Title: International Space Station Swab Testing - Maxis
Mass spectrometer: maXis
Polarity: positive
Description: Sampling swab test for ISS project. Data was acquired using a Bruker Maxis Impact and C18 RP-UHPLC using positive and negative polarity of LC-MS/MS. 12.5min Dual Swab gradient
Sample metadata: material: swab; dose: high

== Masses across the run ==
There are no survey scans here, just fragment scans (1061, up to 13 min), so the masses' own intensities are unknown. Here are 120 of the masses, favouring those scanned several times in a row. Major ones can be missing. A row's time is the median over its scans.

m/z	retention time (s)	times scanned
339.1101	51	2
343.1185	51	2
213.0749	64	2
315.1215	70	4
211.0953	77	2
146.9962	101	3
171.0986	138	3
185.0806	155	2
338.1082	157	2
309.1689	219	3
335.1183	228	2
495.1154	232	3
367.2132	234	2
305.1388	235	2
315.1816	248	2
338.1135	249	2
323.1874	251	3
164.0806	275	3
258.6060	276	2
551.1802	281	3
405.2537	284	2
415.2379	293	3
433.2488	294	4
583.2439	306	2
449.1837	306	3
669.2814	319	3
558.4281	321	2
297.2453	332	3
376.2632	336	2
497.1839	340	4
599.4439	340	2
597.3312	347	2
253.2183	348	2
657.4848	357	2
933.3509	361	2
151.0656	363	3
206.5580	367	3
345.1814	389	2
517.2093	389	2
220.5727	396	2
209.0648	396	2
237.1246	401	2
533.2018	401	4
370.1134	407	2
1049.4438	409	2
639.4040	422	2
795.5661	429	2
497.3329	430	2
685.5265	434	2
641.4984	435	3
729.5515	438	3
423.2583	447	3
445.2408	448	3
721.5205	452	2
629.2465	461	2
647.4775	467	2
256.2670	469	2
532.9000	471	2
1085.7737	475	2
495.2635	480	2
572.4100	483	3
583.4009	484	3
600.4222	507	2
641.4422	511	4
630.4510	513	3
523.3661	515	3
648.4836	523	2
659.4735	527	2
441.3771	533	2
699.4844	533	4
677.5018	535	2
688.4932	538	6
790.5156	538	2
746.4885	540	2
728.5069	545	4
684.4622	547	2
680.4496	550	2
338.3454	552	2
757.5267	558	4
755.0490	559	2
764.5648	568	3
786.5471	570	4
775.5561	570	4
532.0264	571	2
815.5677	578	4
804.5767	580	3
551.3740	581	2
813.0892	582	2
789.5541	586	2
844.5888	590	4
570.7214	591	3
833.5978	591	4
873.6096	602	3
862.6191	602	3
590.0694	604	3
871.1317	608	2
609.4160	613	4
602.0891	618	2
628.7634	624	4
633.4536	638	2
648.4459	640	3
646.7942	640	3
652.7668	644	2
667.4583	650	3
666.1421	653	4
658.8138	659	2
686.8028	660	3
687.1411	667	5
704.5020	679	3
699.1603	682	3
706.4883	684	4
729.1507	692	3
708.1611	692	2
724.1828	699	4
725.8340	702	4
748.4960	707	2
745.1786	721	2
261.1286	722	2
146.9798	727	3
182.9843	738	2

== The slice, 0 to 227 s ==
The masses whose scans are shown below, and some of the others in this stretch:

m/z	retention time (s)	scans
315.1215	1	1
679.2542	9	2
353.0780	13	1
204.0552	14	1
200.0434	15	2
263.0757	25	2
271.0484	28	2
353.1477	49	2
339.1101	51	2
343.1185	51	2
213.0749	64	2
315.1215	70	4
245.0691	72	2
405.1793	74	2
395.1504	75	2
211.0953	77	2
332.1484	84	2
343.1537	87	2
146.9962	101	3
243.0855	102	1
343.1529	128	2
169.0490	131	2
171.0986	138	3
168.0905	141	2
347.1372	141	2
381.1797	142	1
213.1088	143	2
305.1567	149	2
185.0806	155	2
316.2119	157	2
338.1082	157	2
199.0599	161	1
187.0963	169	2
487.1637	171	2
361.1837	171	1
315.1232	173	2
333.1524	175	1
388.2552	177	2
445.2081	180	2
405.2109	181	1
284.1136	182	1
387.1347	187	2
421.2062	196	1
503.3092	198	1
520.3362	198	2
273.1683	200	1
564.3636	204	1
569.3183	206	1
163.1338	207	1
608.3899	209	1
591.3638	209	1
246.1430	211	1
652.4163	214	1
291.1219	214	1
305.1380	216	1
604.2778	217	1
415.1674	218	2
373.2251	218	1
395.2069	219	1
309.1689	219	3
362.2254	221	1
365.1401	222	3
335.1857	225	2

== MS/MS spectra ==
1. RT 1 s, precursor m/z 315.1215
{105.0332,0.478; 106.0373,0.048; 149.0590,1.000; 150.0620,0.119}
Likely Diethylene glycol dibenzoate, O=C(OCCOCCOC(=O)c1ccccc1)c1ccccc1 (C18H18O5, [M+H]+). A better scan would help confirm this.
Peak assignments: 105.0332: C7H5O+ benzoyl; 149.0590: C9H9O2+ (*CCOC(=O)c1ccccc1)
Structure candidates for C18H18O5 [M+H]+, most likely first: Diethylene glycol dibenzoate, O=C(OCCOCCOC(=O)c1ccccc1)c1ccccc1, p=0.82; other, p=0.18

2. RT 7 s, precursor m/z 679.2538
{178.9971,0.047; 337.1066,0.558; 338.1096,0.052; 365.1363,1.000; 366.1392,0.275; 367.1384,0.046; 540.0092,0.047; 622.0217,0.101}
Candidate ion formulas, none certain: C40H39O10+, score 0.12.

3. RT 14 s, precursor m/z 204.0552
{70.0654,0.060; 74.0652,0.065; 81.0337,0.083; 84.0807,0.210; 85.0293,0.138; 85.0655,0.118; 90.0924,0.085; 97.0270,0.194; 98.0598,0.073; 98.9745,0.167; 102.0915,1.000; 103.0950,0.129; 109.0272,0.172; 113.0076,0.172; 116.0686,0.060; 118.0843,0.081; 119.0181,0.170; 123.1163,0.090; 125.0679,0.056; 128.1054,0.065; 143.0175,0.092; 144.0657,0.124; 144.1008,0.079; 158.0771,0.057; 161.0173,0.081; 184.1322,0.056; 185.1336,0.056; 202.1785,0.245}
Low-mass fragments fit 85.0293 C4H5O2+, 84.0807 C5H10N+, 70.0654 C4H8N+. Possible markers: 84.0807 (lysine or pipecolate immonium).

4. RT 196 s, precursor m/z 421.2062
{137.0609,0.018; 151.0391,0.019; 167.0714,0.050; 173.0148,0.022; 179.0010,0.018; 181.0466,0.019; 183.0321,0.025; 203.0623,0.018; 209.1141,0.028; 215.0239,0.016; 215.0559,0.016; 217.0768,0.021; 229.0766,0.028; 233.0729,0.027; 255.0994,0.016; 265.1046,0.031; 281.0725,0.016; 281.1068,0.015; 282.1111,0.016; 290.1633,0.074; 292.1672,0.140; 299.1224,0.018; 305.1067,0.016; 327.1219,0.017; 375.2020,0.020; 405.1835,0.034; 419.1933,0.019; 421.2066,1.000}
Mass differences fit CH2O2 to 375.2020, C5H7NO3 to 292.1672.

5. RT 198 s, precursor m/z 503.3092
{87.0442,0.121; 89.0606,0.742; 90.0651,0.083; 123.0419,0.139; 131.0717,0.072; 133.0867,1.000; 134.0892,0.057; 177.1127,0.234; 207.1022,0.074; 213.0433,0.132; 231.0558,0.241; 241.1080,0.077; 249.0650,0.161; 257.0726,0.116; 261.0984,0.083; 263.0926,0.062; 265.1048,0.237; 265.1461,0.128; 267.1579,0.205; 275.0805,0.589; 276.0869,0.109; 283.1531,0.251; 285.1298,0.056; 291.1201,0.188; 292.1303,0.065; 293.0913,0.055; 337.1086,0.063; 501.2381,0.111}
Likely undecaethylene glycol, OCCOCCOCCOCCOCCOCCOCCOCCOCCOCCOCCO (C22H46O12, [M+H]+).
Peak assignments: 87.0442: C4H7O2+; 89.0606: C4H9O2+ (*CCOCCO); 131.0717: C6H11O3+; 133.0867: C6H13O3+ (*CCOCCOCCO); 177.1127: C8H17O4+ (*CCOCCOCCOCCO); 207.1022: C12H15O3+; 241.1080: C12H17O5+; 261.0984: C11H17O7+; 263.0926: C14H15O5+; 265.1461: C15H21O4+; 267.1579: C15H23O4+
Structure candidates for C22H46O12 [M+H]+, most likely first: undecaethylene glycol, OCCOCCOCCOCCOCCOCCOCCOCCOCCOCCOCCO, p=0.85; other, p=0.15

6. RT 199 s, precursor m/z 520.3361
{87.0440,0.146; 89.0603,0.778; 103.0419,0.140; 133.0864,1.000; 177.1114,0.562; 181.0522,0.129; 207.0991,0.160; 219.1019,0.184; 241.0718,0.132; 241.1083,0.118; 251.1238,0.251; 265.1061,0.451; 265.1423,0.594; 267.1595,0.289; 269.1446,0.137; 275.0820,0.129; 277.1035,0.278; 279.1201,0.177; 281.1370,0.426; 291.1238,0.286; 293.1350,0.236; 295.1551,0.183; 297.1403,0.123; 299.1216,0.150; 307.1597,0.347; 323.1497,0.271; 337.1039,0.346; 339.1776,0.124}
Elutes with scan 5, and together they fit one molecule, C22H46O12, as [M+H]+ there and [M+NH4]+ here. Likely undecaethylene glycol, OCCOCCOCCOCCOCCOCCOCCOCCOCCOCCOCCO (C22H46O12, [M+NH4]+). A better scan would help confirm this.
Peak assignments: 87.0440: C4H7O2+; 89.0603: C4H9O2+ (*CCOCCO); 133.0864: C6H13O3+ (*CCOCCOCCO); 177.1114: C8H17O4+ (*CCOCCOCCOCCO); 219.1019: C13H15O3+; 241.0718: C11H13O6+; 241.1083: C12H17O5+; 265.1061: C14H17O5+; 265.1423: C15H21O4+; 267.1595: C15H23O4+; 281.1370: C15H21O5+
Structure candidates for C22H46O12 [M+NH4]+, most likely first: undecaethylene glycol, OCCOCCOCCOCCOCCOCCOCCOCCOCCOCCOCCO, p=0.78; other, p=0.22

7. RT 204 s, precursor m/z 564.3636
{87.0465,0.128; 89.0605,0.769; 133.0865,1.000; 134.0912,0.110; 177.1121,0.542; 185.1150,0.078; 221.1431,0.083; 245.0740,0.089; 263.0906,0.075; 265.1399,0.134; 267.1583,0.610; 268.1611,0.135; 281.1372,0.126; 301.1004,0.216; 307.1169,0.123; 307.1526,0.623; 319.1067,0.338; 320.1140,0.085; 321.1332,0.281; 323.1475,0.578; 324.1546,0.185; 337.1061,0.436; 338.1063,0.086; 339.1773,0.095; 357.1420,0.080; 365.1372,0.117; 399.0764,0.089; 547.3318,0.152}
Likely dodecaethylene glycol, OCCOCCOCCOCCOCCOCCOCCOCCOCCOCCOCCOCCO (C24H50O13, [M+NH4]+). Class: Organooxygen compounds.
Peak assignments: 89.0605: C4H9O2+ (*CCOCCO); 133.0865: C6H13O3+ (*CCOCCOCCO); 177.1121: C8H17O4+ (*CCOCCOCCOCCO); 263.0906: C14H15O5+; 267.1583: C15H23O4+; 281.1372: C15H21O5+; 307.1169: C16H19O6+; 547.3318: C24H51O13+ (NH3 lost)
Structure candidates for C24H50O13 [M+NH4]+, most likely first: dodecaethylene glycol, OCCOCCOCCOCCOCCOCCOCCOCCOCCOCCOCCOCCO, p=0.72; other, p=0.28

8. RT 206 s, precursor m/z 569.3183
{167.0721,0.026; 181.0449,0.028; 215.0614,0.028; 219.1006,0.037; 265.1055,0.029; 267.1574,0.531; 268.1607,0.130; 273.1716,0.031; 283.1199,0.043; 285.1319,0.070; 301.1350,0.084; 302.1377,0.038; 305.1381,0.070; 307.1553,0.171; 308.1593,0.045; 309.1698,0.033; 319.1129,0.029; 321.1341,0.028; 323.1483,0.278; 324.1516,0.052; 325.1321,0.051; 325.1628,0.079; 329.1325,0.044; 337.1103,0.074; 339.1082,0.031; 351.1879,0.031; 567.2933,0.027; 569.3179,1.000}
Elutes with scan 7, and the two masses fit one molecule, C24H50O13, as [M+NH4]+ there and [M+Na]+ here. Tentatively dodecaethylene glycol, OCCOCCOCCOCCOCCOCCOCCOCCOCCOCCOCCOCCO (C24H50O13, [M+Na]+). This ion alone may not settle the call.
Peak assignments: 167.0721: C9H11O3+; 273.1716: C14H25O5+; 283.1199: C14H19O6+; 337.1103: C11H22NaO10+; 569.3179: precursor

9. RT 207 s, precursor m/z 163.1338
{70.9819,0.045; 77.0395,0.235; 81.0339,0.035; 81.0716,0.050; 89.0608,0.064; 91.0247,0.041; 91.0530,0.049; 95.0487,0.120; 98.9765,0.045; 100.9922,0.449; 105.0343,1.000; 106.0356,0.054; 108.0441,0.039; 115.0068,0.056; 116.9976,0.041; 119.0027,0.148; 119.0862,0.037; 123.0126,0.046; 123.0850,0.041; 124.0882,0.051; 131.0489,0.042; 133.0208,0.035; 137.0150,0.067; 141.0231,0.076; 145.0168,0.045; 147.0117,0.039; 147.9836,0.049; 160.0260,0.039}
Low-mass fragments fit 89.0608 C4H9O2+.

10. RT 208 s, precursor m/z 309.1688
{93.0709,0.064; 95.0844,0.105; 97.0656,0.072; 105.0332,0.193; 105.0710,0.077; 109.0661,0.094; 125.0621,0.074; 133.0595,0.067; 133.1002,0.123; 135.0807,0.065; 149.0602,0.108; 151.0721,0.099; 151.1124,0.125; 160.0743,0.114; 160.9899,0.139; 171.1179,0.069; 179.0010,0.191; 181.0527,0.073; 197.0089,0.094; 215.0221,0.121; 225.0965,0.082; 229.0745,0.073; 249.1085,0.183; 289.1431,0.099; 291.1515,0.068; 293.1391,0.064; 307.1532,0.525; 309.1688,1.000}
Ion formula probably C15H26NaO5+. A better scan would help confirm this.

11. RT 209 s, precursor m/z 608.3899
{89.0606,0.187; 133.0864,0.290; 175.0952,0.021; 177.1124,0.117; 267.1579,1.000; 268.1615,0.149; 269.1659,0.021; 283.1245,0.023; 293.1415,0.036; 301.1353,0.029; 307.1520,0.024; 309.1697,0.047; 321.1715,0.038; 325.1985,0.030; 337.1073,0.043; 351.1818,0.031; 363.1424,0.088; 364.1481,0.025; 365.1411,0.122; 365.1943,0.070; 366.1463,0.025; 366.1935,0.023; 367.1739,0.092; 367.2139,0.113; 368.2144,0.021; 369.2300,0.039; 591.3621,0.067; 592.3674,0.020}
Tentatively HO-PEG13-OH, OCCOCCOCCOCCOCCOCCOCCOCCOCCOCCOCCOCCOCCO (C26H54O14, [M+NH4]+).
Peak assignments: 89.0606: C4H9O2+; 133.0864: C6H13O3+; 177.1124: C8H17O4+; 267.1579: C15H23O4+; 309.1697: C17H25O5+; 591.3621: C26H55O14+ (NH3 lost)
Structure candidates for C26H54O14 [M+NH4]+, most likely first: HO-PEG13-OH, OCCOCCOCCOCCOCCOCCOCCOCCOCCOCCOCCOCCOCCO, p=0.66; other, p=0.34

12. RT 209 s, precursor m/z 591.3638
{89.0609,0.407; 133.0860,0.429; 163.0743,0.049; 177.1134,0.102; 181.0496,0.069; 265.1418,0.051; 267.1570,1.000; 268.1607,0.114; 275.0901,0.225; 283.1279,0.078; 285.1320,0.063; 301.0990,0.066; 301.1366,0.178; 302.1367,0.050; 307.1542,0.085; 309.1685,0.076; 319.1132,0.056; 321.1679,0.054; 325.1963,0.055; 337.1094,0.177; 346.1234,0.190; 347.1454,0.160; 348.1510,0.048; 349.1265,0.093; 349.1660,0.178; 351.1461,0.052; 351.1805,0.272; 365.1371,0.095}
Appears at about the same time as scan 11, and the two masses fit one molecule, C26H54O14, as [M+NH4]+ there and [M+H]+ here. Tentatively HO-PEG13-OH, OCCOCCOCCOCCOCCOCCOCCOCCOCCOCCOCCOCCOCCO (C26H54O14, [M+H]+). A better scan would help confirm this.
Peak assignments: 89.0609: C4H9O2+; 133.0860: C6H13O3+; 163.0743: C10H11O2+; 177.1134: C8H17O4+; 181.0496: C9H9O4+; 265.1418: C15H21O4+; 267.1570: C15H23O4+; 275.0901: C15H15O5+; 285.1320: C14H21O6+; 307.1542: C17H23O5+; 325.1963: C25H25+
Structure candidates for C26H54O14 [M+H]+, most likely first: HO-PEG13-OH, OCCOCCOCCOCCOCCOCCOCCOCCOCCOCCOCCOCCOCCO, p=0.70; other, p=0.30

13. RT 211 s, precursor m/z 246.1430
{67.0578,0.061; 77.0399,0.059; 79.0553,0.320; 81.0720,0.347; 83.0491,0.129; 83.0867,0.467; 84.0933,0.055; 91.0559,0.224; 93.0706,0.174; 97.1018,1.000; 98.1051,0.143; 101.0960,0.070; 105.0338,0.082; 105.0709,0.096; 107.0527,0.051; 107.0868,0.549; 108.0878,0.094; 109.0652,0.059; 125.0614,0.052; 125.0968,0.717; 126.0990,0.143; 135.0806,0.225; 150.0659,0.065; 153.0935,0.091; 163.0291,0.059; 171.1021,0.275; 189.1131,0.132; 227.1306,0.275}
Low-mass fragments fit 79.0553 C6H7+.

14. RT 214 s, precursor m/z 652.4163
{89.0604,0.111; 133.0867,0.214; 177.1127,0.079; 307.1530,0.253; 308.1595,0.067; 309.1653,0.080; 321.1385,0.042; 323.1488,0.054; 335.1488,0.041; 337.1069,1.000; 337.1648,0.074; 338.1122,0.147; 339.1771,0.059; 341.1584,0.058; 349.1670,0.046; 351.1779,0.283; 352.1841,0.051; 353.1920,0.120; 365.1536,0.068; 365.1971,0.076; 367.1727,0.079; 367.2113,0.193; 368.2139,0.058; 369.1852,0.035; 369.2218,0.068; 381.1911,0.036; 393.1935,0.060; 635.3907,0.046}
Ion formula probably C28H62NO15+. A better scan would help confirm this.

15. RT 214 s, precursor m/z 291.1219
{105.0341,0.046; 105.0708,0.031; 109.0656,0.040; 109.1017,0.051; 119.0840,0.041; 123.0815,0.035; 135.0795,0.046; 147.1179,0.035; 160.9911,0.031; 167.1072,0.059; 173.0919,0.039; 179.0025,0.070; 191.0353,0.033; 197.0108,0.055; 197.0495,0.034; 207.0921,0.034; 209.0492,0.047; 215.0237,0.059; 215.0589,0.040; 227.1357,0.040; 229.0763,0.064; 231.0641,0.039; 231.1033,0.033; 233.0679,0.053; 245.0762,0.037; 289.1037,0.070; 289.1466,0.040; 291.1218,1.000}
Ion formula probably C14H20NaO5+. This ion alone may not settle the call.

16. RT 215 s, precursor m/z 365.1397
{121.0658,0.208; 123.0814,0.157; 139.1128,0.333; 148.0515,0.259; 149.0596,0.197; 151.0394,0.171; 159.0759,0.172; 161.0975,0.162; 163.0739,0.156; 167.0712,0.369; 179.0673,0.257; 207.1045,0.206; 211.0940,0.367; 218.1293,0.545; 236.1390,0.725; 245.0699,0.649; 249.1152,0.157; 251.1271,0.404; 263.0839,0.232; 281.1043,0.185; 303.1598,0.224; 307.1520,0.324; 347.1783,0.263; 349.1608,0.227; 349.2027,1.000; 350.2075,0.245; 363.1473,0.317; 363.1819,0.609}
Ion formula probably C20H22NaO5+. This ion alone may not settle the call.

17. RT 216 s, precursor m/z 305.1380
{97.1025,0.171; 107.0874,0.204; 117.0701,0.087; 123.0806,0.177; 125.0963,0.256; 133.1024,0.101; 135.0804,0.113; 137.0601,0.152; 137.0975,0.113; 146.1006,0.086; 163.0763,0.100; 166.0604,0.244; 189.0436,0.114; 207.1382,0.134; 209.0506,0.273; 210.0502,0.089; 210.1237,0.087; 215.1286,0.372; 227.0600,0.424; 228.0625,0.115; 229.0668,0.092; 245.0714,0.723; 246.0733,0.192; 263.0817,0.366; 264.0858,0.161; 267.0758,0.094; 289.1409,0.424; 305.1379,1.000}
Low-mass fragments fit 107.0874 C8H11+, 97.1025 C7H13+.

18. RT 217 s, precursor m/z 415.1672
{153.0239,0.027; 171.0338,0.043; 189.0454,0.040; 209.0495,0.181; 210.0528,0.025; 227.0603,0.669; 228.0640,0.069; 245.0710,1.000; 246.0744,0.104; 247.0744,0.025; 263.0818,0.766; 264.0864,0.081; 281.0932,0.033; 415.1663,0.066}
Candidate ion formulas, none certain: C22H27N2O4S+, score 0.24.

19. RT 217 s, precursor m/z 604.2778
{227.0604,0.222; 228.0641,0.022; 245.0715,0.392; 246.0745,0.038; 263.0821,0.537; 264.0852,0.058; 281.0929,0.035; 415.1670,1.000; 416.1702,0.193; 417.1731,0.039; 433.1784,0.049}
Candidate ion formulas, none certain: C31H42NO11+, score 0.13.

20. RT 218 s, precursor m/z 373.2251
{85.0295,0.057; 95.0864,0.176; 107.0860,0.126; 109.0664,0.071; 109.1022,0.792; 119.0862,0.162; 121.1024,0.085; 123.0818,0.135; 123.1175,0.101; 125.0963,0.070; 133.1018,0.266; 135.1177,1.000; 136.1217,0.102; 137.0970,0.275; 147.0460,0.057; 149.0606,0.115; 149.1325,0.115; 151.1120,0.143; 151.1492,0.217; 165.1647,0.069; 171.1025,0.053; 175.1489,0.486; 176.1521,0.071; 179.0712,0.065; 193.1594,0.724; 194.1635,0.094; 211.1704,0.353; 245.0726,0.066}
Ion C19H33O7+, likely [M+H]+ of C19H32O7; structure open.
Peak assignments: 85.0295: C4H5O2+; 95.0864: C7H11+; 107.0860: C8H11+; 109.0664: C7H9O+; 109.1022: C8H13+; 119.0862: C9H11+; 121.1024: C9H13+; 123.0818: C8H11O+; 123.1175: C9H15+; 125.0963: C8H13O+; 133.1018: C10H13+; 135.1177: C10H15+; 137.0970: C9H13O+; 147.0460: C9H7O2+; 149.0606: C9H9O2+; 149.1325: C11H17+; 151.1120: C10H15O+; 151.1492: C11H19+; 165.1647: C12H21+; 171.1025: C9H15O3+; 175.1489: C13H19+; 179.0712: C10H11O3+; 193.1594: C13H21O+; 211.1704: C13H23O2+
Structure candidates for C19H32O7 [M+H]+, most likely first: CC1=CC(=O)CC(C)(C)C1CCC(C)OC1OC(CO)C(O)C(O)C1O, p=0.12; other, p=0.88

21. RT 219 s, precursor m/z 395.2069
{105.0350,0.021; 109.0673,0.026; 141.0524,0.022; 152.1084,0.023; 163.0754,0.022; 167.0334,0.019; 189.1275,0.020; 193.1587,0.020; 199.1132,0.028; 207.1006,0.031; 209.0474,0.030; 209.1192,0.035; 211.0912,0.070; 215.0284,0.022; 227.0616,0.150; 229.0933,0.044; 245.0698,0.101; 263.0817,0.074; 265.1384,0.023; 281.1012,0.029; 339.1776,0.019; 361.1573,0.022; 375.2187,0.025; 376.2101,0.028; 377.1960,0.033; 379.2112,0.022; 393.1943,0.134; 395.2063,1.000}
Appears at about the same time as scan 20, and the two masses fit one molecule, C19H32O7, as [M+H]+ there and [M+Na]+ here. The ion is then C19H32NaO7+.

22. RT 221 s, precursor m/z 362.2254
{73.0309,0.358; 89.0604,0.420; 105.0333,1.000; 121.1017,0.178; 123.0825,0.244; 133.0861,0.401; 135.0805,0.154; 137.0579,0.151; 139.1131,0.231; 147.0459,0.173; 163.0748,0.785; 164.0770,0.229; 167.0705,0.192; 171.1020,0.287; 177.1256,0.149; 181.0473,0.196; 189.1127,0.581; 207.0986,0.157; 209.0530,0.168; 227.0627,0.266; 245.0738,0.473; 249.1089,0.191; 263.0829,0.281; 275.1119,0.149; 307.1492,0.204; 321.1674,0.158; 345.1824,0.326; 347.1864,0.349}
Low-mass fragments fit 123.0825 C8H11O+, 89.0604 C4H9O2+. Possible markers: 89.0604 (polyethylene glycol unit).

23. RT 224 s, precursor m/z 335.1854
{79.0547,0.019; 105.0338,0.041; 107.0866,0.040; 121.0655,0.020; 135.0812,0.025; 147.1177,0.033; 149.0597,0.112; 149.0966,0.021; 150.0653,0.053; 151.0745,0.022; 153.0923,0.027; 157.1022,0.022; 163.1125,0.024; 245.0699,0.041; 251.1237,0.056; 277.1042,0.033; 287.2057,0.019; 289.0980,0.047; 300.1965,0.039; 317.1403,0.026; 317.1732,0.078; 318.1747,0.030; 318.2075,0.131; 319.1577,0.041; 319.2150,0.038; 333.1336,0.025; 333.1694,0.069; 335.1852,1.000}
Mass differences fit H2O to 317.1732. Low-mass fragments fit 157.1022 C12H13+, 107.0866 C8H11+.

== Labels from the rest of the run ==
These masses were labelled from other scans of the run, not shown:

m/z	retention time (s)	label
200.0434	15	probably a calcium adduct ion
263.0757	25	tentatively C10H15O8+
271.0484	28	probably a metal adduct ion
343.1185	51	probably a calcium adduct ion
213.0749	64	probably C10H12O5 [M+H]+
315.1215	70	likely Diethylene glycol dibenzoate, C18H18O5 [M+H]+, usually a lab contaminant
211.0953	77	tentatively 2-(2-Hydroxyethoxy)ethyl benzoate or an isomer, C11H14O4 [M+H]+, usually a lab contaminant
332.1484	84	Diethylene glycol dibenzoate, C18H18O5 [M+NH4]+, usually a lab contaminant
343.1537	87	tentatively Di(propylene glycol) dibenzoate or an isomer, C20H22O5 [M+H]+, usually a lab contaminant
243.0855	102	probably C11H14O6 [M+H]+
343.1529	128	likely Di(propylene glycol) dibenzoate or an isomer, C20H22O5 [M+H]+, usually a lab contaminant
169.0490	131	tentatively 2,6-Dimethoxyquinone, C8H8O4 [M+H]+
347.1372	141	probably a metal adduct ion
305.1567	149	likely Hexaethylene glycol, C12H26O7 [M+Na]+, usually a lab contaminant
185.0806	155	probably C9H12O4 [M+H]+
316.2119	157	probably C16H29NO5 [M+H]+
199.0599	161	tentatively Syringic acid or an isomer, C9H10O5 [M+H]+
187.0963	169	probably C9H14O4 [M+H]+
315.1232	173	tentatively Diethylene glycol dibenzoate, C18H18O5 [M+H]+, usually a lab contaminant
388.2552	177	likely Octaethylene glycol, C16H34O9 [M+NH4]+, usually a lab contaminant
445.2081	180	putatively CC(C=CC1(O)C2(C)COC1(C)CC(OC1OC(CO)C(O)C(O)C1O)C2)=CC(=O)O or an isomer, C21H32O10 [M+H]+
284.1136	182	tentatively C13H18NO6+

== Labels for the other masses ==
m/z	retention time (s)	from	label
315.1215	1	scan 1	likely Diethylene glycol dibenzoate, C18H18O5 [M+H]+, usually a lab contaminant
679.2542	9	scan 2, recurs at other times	no label (perhaps background, or a peak's tail)
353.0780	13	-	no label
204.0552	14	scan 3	no label
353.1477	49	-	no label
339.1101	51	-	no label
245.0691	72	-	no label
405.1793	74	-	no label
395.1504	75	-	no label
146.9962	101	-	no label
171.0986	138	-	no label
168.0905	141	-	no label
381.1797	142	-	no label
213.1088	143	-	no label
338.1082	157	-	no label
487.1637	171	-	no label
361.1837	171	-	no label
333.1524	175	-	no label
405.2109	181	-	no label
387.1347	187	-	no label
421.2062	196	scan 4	no label
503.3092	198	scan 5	likely undecaethylene glycol, C22H46O12 [M+H]+, usually a lab contaminant
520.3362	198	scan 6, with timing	probably [M+NH4]+ of the molecule that gives 503.3092 (likely undecaethylene glycol), usually a lab contaminant
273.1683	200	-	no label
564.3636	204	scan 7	likely dodecaethylene glycol, C24H50O13 [M+NH4]+, usually a lab contaminant
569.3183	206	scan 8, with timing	probably [M+Na]+ of the molecule that gives 564.3636 (likely dodecaethylene glycol), usually a lab contaminant
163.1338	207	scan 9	no label
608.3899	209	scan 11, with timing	probably [M+NH4]+ of the molecule that gives 591.3638 (tentatively HO-PEG13-OH), usually a lab contaminant
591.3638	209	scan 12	tentatively HO-PEG13-OH, C26H54O14 [M+H]+, usually a lab contaminant
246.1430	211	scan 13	no label
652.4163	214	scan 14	tentatively C28H62NO15+
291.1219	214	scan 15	tentatively C14H20NaO5+
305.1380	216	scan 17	no label
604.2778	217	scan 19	no label
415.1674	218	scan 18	no label
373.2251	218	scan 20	probably C19H32O7 [M+H]+
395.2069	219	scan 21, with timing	probably [M+Na]+ of the molecule that gives 373.2251 (C19H32O7)
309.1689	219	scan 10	tentatively C15H26NaO5+
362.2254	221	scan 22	no label
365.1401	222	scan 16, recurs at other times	tentatively C20H22NaO5+ (perhaps background, or a peak's tail)
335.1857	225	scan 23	no label

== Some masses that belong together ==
- At 198 s, 2 masses probably come from one molecule, likely undecaethylene glycol (C22H46O12), usually a lab contaminant: 503.3092 [M+H]+ and 520.3362 [M+NH4]+.
- At 204 s, 2 masses probably come from one molecule, likely dodecaethylene glycol (C24H50O13), usually a lab contaminant: 564.3636 [M+NH4]+ and 569.3183 [M+Na]+.
- At 209 s, 2 masses probably come from one molecule, tentatively HO-PEG13-OH (C26H54O14), usually a lab contaminant: 591.3638 [M+H]+ and 608.3899 [M+NH4]+.
- At 218 s, 2 masses probably come from one molecule, C19H32O7: 373.2251 [M+H]+ and 395.2069 [M+Na]+.